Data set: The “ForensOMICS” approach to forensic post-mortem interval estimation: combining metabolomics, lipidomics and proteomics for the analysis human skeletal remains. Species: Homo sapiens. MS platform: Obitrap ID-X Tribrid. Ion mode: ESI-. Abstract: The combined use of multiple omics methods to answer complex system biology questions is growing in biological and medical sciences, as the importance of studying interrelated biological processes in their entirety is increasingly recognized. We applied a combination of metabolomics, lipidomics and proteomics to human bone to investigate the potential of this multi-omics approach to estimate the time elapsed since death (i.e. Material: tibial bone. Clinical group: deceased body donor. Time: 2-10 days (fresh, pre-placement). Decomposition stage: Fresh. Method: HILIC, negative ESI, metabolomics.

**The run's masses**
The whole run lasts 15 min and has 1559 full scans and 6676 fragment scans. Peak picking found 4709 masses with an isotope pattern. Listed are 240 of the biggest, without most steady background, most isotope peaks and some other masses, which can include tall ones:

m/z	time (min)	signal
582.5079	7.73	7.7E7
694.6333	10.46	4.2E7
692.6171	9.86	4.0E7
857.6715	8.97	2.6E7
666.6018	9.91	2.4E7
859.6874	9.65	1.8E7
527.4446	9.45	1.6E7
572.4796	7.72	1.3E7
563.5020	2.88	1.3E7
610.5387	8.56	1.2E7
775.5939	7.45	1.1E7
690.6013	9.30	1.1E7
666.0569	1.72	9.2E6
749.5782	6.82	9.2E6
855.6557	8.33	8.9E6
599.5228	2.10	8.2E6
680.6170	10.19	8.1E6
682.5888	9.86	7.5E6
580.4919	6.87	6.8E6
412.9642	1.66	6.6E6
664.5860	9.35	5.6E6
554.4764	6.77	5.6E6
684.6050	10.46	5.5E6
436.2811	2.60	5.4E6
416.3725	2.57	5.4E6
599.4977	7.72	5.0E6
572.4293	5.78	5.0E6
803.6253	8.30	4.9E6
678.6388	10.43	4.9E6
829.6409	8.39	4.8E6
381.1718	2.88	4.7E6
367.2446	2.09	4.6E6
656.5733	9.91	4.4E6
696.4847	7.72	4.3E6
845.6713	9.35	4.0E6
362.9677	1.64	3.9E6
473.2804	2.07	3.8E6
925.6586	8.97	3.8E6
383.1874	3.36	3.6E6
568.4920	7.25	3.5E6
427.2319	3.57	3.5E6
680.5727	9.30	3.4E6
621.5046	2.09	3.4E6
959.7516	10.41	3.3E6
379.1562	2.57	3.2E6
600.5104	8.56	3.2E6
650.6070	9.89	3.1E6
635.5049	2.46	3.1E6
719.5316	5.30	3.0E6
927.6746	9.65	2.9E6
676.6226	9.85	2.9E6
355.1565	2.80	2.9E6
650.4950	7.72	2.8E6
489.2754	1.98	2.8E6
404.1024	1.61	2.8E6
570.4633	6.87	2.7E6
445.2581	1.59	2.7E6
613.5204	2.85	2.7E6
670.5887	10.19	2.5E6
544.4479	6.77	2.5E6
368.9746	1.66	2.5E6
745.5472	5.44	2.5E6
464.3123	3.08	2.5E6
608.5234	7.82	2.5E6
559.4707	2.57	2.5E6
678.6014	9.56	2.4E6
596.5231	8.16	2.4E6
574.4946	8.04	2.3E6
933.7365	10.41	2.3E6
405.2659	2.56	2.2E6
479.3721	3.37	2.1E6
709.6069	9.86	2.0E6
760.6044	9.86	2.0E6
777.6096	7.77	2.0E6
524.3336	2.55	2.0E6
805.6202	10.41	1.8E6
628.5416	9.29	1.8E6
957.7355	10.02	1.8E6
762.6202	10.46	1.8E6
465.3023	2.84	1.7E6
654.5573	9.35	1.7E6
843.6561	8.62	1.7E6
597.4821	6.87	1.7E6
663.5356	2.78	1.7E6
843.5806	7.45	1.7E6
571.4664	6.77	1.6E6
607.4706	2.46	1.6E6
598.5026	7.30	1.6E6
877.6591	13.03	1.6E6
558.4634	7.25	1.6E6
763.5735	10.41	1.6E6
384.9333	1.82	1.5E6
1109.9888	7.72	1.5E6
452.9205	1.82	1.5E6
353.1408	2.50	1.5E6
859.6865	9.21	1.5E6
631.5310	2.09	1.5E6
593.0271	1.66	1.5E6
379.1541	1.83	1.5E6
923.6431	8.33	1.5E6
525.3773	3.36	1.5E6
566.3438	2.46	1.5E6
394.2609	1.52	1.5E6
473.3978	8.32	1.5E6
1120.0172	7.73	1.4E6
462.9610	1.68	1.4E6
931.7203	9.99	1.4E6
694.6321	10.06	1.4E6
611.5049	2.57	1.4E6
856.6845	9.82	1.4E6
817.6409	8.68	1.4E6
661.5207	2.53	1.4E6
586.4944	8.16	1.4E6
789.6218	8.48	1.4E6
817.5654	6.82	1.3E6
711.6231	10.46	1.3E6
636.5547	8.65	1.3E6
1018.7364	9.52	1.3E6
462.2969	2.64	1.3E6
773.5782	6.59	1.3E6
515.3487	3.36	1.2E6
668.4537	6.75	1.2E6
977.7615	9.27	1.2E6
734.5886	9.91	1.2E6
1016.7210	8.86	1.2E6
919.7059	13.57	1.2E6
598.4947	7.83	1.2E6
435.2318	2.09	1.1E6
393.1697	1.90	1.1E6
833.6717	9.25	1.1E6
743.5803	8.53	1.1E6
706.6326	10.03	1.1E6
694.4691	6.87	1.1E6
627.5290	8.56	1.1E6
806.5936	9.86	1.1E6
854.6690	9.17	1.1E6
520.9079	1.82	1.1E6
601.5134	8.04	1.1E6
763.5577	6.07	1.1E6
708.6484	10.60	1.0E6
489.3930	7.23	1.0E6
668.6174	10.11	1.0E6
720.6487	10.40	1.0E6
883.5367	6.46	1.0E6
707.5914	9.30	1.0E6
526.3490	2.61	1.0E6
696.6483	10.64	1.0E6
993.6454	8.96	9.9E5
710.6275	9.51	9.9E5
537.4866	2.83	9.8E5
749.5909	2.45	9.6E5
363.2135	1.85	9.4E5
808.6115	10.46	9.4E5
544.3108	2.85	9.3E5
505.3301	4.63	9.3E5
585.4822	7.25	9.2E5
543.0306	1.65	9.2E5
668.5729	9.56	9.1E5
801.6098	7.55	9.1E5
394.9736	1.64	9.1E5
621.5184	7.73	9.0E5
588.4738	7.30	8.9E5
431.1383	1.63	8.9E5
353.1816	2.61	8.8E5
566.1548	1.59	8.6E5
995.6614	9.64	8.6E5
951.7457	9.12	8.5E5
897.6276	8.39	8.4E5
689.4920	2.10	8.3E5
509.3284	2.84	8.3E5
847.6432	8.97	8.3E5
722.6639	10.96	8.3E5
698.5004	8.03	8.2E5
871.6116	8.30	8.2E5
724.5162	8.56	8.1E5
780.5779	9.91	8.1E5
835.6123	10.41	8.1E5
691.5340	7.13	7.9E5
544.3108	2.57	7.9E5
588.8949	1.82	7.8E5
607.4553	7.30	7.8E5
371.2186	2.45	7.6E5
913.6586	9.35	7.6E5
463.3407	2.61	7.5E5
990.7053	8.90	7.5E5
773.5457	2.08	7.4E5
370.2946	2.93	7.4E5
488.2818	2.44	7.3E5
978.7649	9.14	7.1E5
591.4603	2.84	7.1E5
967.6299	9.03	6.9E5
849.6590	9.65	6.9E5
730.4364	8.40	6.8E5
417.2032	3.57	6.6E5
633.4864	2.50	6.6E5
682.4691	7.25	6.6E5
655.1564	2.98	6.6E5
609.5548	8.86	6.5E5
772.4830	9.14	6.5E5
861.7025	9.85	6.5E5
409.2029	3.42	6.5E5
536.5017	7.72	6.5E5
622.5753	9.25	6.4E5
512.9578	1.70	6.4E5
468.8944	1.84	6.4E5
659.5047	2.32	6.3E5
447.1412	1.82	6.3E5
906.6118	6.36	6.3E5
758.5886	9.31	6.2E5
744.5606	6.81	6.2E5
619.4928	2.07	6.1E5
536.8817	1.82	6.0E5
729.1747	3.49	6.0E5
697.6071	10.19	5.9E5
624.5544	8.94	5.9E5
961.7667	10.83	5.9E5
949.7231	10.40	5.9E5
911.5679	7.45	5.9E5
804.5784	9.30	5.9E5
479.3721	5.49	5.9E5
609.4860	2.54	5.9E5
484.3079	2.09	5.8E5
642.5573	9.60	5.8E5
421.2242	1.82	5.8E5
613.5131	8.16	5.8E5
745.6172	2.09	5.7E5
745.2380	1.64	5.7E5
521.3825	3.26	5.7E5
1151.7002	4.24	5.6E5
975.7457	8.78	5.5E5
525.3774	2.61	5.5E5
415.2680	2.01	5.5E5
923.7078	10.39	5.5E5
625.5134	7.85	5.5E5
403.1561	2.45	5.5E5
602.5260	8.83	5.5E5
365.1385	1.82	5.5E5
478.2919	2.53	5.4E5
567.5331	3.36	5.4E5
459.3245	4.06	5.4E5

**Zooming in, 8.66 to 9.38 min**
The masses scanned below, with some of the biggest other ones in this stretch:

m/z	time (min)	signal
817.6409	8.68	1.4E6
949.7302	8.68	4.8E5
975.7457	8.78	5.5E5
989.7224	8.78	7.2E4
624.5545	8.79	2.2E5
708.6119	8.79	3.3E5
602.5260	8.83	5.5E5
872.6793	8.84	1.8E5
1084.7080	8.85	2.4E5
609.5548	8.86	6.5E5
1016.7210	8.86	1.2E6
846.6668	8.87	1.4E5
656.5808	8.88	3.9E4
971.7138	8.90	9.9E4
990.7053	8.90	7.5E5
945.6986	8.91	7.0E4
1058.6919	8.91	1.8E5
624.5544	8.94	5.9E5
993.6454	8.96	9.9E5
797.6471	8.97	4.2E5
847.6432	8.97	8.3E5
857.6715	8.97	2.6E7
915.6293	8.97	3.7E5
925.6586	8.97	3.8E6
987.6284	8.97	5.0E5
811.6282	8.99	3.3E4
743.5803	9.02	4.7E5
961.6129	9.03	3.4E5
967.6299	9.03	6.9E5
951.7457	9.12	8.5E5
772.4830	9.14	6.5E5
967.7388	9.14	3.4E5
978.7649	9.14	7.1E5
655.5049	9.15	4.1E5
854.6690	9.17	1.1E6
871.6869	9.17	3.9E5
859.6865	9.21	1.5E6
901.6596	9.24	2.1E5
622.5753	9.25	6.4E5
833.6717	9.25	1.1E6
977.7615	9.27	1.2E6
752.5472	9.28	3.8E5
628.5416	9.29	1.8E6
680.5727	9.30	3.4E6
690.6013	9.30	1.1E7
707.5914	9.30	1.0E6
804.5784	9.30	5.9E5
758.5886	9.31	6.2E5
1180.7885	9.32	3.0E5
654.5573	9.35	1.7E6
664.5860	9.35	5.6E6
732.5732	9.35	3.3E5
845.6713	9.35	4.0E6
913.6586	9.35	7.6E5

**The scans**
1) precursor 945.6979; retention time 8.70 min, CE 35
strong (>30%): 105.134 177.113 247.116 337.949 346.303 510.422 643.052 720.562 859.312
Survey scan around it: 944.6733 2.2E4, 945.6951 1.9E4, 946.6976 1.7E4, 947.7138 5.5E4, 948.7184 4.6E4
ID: Ion formula probably C56H97O11-. This scan alone may not settle the call. Some main peaks are unassigned, so the spectrum may be mixed.

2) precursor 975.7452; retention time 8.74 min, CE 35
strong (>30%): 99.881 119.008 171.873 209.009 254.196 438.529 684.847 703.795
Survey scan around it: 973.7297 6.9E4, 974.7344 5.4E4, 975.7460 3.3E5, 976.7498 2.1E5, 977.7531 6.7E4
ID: Ion formula probably C65H99O6-. This scan alone may not settle the call. Some main peaks are unassigned, so the spectrum may be mixed.

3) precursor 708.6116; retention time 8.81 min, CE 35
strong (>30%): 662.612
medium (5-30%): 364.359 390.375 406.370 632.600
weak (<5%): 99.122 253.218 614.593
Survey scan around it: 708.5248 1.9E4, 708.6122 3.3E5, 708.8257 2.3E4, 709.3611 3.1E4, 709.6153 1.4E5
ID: Tentatively the lipid Cer 42:2;O3 (C42H81NO4, [M+HCOO]-). (p = 0.70).
Peak assignments:
  364.359: C24H46NO-
  390.375: C26H48NO-
  406.370: C26H48NO2-
  632.600: C41H78NO3- (C2H4O3 lost)
  662.612: C42H80NO4- (CH2O2 lost)

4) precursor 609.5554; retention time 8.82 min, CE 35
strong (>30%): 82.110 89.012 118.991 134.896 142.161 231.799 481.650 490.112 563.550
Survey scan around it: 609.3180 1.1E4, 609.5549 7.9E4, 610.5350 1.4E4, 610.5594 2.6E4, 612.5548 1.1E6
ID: Ion formula C37H73N2O4-; adduct and structure open. This scan alone may not settle the call. Some main peaks are unassigned, so the spectrum may be mixed.

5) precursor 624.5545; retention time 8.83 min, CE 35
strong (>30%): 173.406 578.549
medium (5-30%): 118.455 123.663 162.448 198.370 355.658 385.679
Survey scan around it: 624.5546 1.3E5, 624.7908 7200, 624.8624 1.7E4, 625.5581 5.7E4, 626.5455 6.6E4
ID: Ion formula C38H74NO5-; adduct and structure open. Some main peaks are unassigned, so the spectrum may be mixed.

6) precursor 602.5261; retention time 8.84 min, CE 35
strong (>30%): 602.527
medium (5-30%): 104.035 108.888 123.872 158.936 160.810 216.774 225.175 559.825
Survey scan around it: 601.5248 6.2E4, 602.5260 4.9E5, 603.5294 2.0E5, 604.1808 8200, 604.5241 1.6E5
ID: Reads as inorganic or metal-containing ion. (p = 0.65)

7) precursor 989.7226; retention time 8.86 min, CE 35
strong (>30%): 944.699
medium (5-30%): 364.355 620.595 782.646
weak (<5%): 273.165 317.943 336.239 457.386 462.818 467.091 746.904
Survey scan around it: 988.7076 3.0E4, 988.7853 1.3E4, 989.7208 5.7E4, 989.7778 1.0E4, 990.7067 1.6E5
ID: Ion formula probably C58H101O12-. Another ion of the same compound would help confirm this. (p = 0.64)

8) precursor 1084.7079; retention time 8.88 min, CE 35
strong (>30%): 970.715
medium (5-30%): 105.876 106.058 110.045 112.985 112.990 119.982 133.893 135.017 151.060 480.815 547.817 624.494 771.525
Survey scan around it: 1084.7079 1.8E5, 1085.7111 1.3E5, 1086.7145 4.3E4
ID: Ion formula C56H103NNaO17-; adduct and structure open. Another ion of the same compound would help confirm this. (p = 0.97).
Peak assignments:
  110.045: C2H8NO4-
  112.985: C2H2NaO4-
  151.060: C5H11O5-
  624.494: C38H67NNaO4-

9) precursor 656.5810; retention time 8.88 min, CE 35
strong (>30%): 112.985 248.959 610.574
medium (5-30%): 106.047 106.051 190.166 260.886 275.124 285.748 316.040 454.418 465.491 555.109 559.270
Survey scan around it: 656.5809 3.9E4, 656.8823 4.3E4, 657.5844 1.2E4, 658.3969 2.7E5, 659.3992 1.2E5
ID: Ion formula probably C39H78NO6-. Some main peaks are unassigned, so the spectrum may be mixed. The spectrum may be mixed.

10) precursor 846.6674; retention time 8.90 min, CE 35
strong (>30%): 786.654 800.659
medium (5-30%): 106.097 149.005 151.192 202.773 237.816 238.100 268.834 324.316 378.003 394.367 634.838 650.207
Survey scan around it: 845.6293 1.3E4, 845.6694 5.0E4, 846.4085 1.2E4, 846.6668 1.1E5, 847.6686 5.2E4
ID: Ion formula C47H92NO11-; adduct and structure open. This scan alone may not settle the call. (p = 0.96).
Peak assignments:
  394.367: C25H48NO2-
  800.659: C46H90NO9- (CH2O2 lost)

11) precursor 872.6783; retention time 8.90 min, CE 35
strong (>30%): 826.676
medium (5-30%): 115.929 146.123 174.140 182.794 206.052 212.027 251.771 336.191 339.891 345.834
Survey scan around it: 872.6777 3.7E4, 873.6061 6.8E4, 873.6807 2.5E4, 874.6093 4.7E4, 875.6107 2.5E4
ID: Ion formula probably C49H94NO11-.

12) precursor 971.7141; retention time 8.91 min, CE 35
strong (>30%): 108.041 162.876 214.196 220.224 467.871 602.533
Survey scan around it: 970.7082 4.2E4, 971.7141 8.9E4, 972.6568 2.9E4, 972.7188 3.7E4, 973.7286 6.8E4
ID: Ion formula probably C58H99O11-. This scan alone may not settle the call.

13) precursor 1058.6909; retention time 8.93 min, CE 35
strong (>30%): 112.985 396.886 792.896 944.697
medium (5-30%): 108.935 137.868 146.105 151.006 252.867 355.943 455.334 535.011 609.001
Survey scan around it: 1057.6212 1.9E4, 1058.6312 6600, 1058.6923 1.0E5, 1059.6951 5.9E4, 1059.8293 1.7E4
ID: Ion formula probably C54H101NNaO17-. Another ion of the same compound would help confirm this. Some main peaks are unassigned, so the spectrum may be mixed.

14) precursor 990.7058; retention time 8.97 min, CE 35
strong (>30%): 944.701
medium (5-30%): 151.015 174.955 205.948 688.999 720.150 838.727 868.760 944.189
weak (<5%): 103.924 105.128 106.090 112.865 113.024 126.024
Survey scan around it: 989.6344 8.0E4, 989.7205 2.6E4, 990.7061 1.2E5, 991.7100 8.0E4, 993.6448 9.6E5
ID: Ion formula probably C53H100NO15-. This scan alone may not settle the call. (p = 0.74).
Peak assignments:
  113.024: C5H5O3-
  944.701: C52H98NO13- (CH2O2 lost)

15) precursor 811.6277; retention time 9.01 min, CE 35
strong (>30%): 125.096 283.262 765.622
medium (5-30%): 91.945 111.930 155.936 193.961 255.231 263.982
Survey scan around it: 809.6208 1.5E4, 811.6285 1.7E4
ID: Ion formula C47H87O10-; adduct and structure open. (p = 0.99).
Peak assignments:
  125.096: C8H13O-
  255.231: C16H31O2-
  283.262: C18H35O2-
  765.622: C46H85O8- (CH2O2 lost)

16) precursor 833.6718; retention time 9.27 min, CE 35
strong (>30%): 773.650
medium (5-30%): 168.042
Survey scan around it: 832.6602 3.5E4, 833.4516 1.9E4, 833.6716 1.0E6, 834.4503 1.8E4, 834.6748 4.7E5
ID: SM 40:0;O2, C45H93N2O6P, [M+HCOO]-; sphingomyelin by its class-specific fragments. Sum composition; the individual chains are not resolved.
Peak assignments:
  168.042: C4H11NO4P-
  773.650: C44H90N2O6P- (C2H4O2 lost)

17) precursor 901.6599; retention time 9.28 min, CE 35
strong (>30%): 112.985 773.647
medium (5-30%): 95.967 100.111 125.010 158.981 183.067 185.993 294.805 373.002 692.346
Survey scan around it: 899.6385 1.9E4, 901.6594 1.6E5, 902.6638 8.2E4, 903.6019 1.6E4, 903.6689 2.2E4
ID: Appears at about the same time as scan 16, and together they fit one molecule, C45H93N2O6P, as [M+HCOO]- there and [M+HCOO+HCOONa]- here. The ion is then C47H95N2NaO10P-.
Peak assignments:
  112.985: C2H2NaO4-
  185.993: C4H6NNaO4P-

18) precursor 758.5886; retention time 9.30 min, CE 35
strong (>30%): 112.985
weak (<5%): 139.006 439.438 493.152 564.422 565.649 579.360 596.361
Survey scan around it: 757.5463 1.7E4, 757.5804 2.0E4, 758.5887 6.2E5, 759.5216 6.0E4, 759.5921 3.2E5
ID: Ion formula C44H81NNaO7-; adduct and structure open. Another ion of the same compound would help confirm this. (p = 0.98).
Peak assignments:
  112.985: C2H2NaO4-

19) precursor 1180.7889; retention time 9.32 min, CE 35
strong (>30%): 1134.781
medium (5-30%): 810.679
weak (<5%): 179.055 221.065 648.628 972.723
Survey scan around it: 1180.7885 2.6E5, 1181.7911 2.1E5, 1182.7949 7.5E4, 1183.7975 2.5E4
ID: Ion formula C61H114NO20-; adduct and structure open. (p = 0.99).
Peak assignments:
  221.065: C8H13O7-
  810.679: C48H92NO8-
  1134.781: C60H112NO18- (CH2O2 lost)

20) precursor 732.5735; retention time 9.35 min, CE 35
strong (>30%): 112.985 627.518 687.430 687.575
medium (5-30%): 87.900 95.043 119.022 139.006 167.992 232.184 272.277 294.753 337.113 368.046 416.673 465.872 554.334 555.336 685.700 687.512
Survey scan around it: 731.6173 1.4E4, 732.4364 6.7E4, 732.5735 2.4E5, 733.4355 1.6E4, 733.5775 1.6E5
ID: Ion formula C42H79NNaO7-; adduct and structure open. Another ion of the same compound would help confirm this. (p = 0.98).
Peak assignments:
  112.985: C2H2NaO4-
  687.512: C40H72NaO7- (C2H7N lost)

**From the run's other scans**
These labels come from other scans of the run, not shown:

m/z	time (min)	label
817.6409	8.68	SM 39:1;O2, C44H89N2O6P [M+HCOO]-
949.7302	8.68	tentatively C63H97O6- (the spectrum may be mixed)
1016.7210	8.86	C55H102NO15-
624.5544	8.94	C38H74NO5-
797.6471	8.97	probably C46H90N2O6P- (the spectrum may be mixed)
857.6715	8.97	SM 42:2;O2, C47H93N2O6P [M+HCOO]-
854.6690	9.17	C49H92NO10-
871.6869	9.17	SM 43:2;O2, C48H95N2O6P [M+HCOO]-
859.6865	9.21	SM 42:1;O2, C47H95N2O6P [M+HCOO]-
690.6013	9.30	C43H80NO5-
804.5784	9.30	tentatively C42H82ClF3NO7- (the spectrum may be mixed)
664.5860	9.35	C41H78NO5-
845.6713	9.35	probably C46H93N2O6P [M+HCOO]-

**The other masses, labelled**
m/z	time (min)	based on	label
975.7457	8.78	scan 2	tentatively C65H99O6- (the spectrum may be mixed)
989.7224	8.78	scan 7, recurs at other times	tentatively C58H101O12- (perhaps background, or a peak's tail)
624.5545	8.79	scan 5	probably C38H74NO5- (the spectrum may be mixed)
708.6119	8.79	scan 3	tentatively Cer 42:2;O3, C42H81NO4 [M+HCOO]-
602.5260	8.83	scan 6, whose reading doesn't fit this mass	not assigned
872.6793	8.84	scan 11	tentatively C49H94NO11-
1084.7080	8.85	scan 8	probably C56H103NNaO17-
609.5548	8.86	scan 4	probably C37H73N2O4- (the spectrum may be mixed)
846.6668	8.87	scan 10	probably C47H92NO11-
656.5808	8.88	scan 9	tentatively C39H78NO6- (the spectrum may be mixed)
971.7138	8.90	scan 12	tentatively C58H99O11-
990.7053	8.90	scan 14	tentatively C53H100NO15-
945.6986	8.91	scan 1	tentatively C56H97O11- (the spectrum may be mixed)
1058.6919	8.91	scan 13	tentatively C54H101NNaO17- (the spectrum may be mixed)
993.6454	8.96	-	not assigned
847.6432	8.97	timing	probably [M+Cl]- of the molecule that gives 857.6715 (SM 42:2;O2)
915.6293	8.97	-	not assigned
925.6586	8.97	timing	probably [M+HCOO+HCOONa]- of the molecule that gives 857.6715 (SM 42:2;O2)
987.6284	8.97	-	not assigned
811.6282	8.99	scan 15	C47H87O10-
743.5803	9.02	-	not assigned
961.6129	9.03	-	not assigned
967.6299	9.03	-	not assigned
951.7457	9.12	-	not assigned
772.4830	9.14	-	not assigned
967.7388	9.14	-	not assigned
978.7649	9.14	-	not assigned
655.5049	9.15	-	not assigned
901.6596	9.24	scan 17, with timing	probably [M+HCOO+HCOONa]- of the molecule that gives 833.6717 (SM 40:0;O2)
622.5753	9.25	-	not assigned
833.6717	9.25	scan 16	SM 40:0;O2, C45H93N2O6P [M+HCOO]-
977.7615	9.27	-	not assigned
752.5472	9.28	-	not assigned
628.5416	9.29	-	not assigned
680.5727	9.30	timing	probably [M+Cl]- of the molecule that gives 690.6013 (C42H79NO3)
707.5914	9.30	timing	probably [M+NO3]- of the molecule that gives 690.6013 (C42H79NO3)
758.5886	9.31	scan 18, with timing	probably [M+HCOO+HCOONa]- of the molecule that gives 690.6013 (C42H79NO3)
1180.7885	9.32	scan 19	C61H114NO20-
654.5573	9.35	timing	probably [M+Cl]- of the molecule that gives 664.5860 (C40H77NO3)
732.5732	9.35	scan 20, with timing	probably [M+HCOO+HCOONa]- of the molecule that gives 664.5860 (C40H77NO3)
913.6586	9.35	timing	probably [M+HCOO+HCOONa]- of the molecule that gives 845.6713 (C46H93N2O6P)

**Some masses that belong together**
- At 8.97 min, 3 masses probably come from one molecule, SM 42:2;O2 (C47H93N2O6P): 857.6715 [M+HCOO]-, 847.6432 [M+Cl]- and 925.6586 [M+HCOO+HCOONa]-.
- At 9.25 min, 2 masses probably come from one molecule, SM 40:0;O2 (C45H93N2O6P): 833.6717 [M+HCOO]- and 901.6596 [M+HCOO+HCOONa]-.
- At 9.30 min, 4 masses probably come from one molecule, C42H79NO3: 690.6013 [M+HCOO]-, 680.5727 [M+Cl]-, 707.5914 [M+NO3]- and 758.5886 [M+HCOO+HCOONa]-.
- At 9.35 min, 2 masses probably come from one molecule, C46H93N2O6P: 845.6713 [M+HCOO]- and 913.6586 [M+HCOO+HCOONa]-.
- At 9.35 min, 3 masses probably come from one molecule, C40H77NO3: 664.5860 [M+HCOO]-, 654.5573 [M+Cl]- and 732.5732 [M+HCOO+HCOONa]-.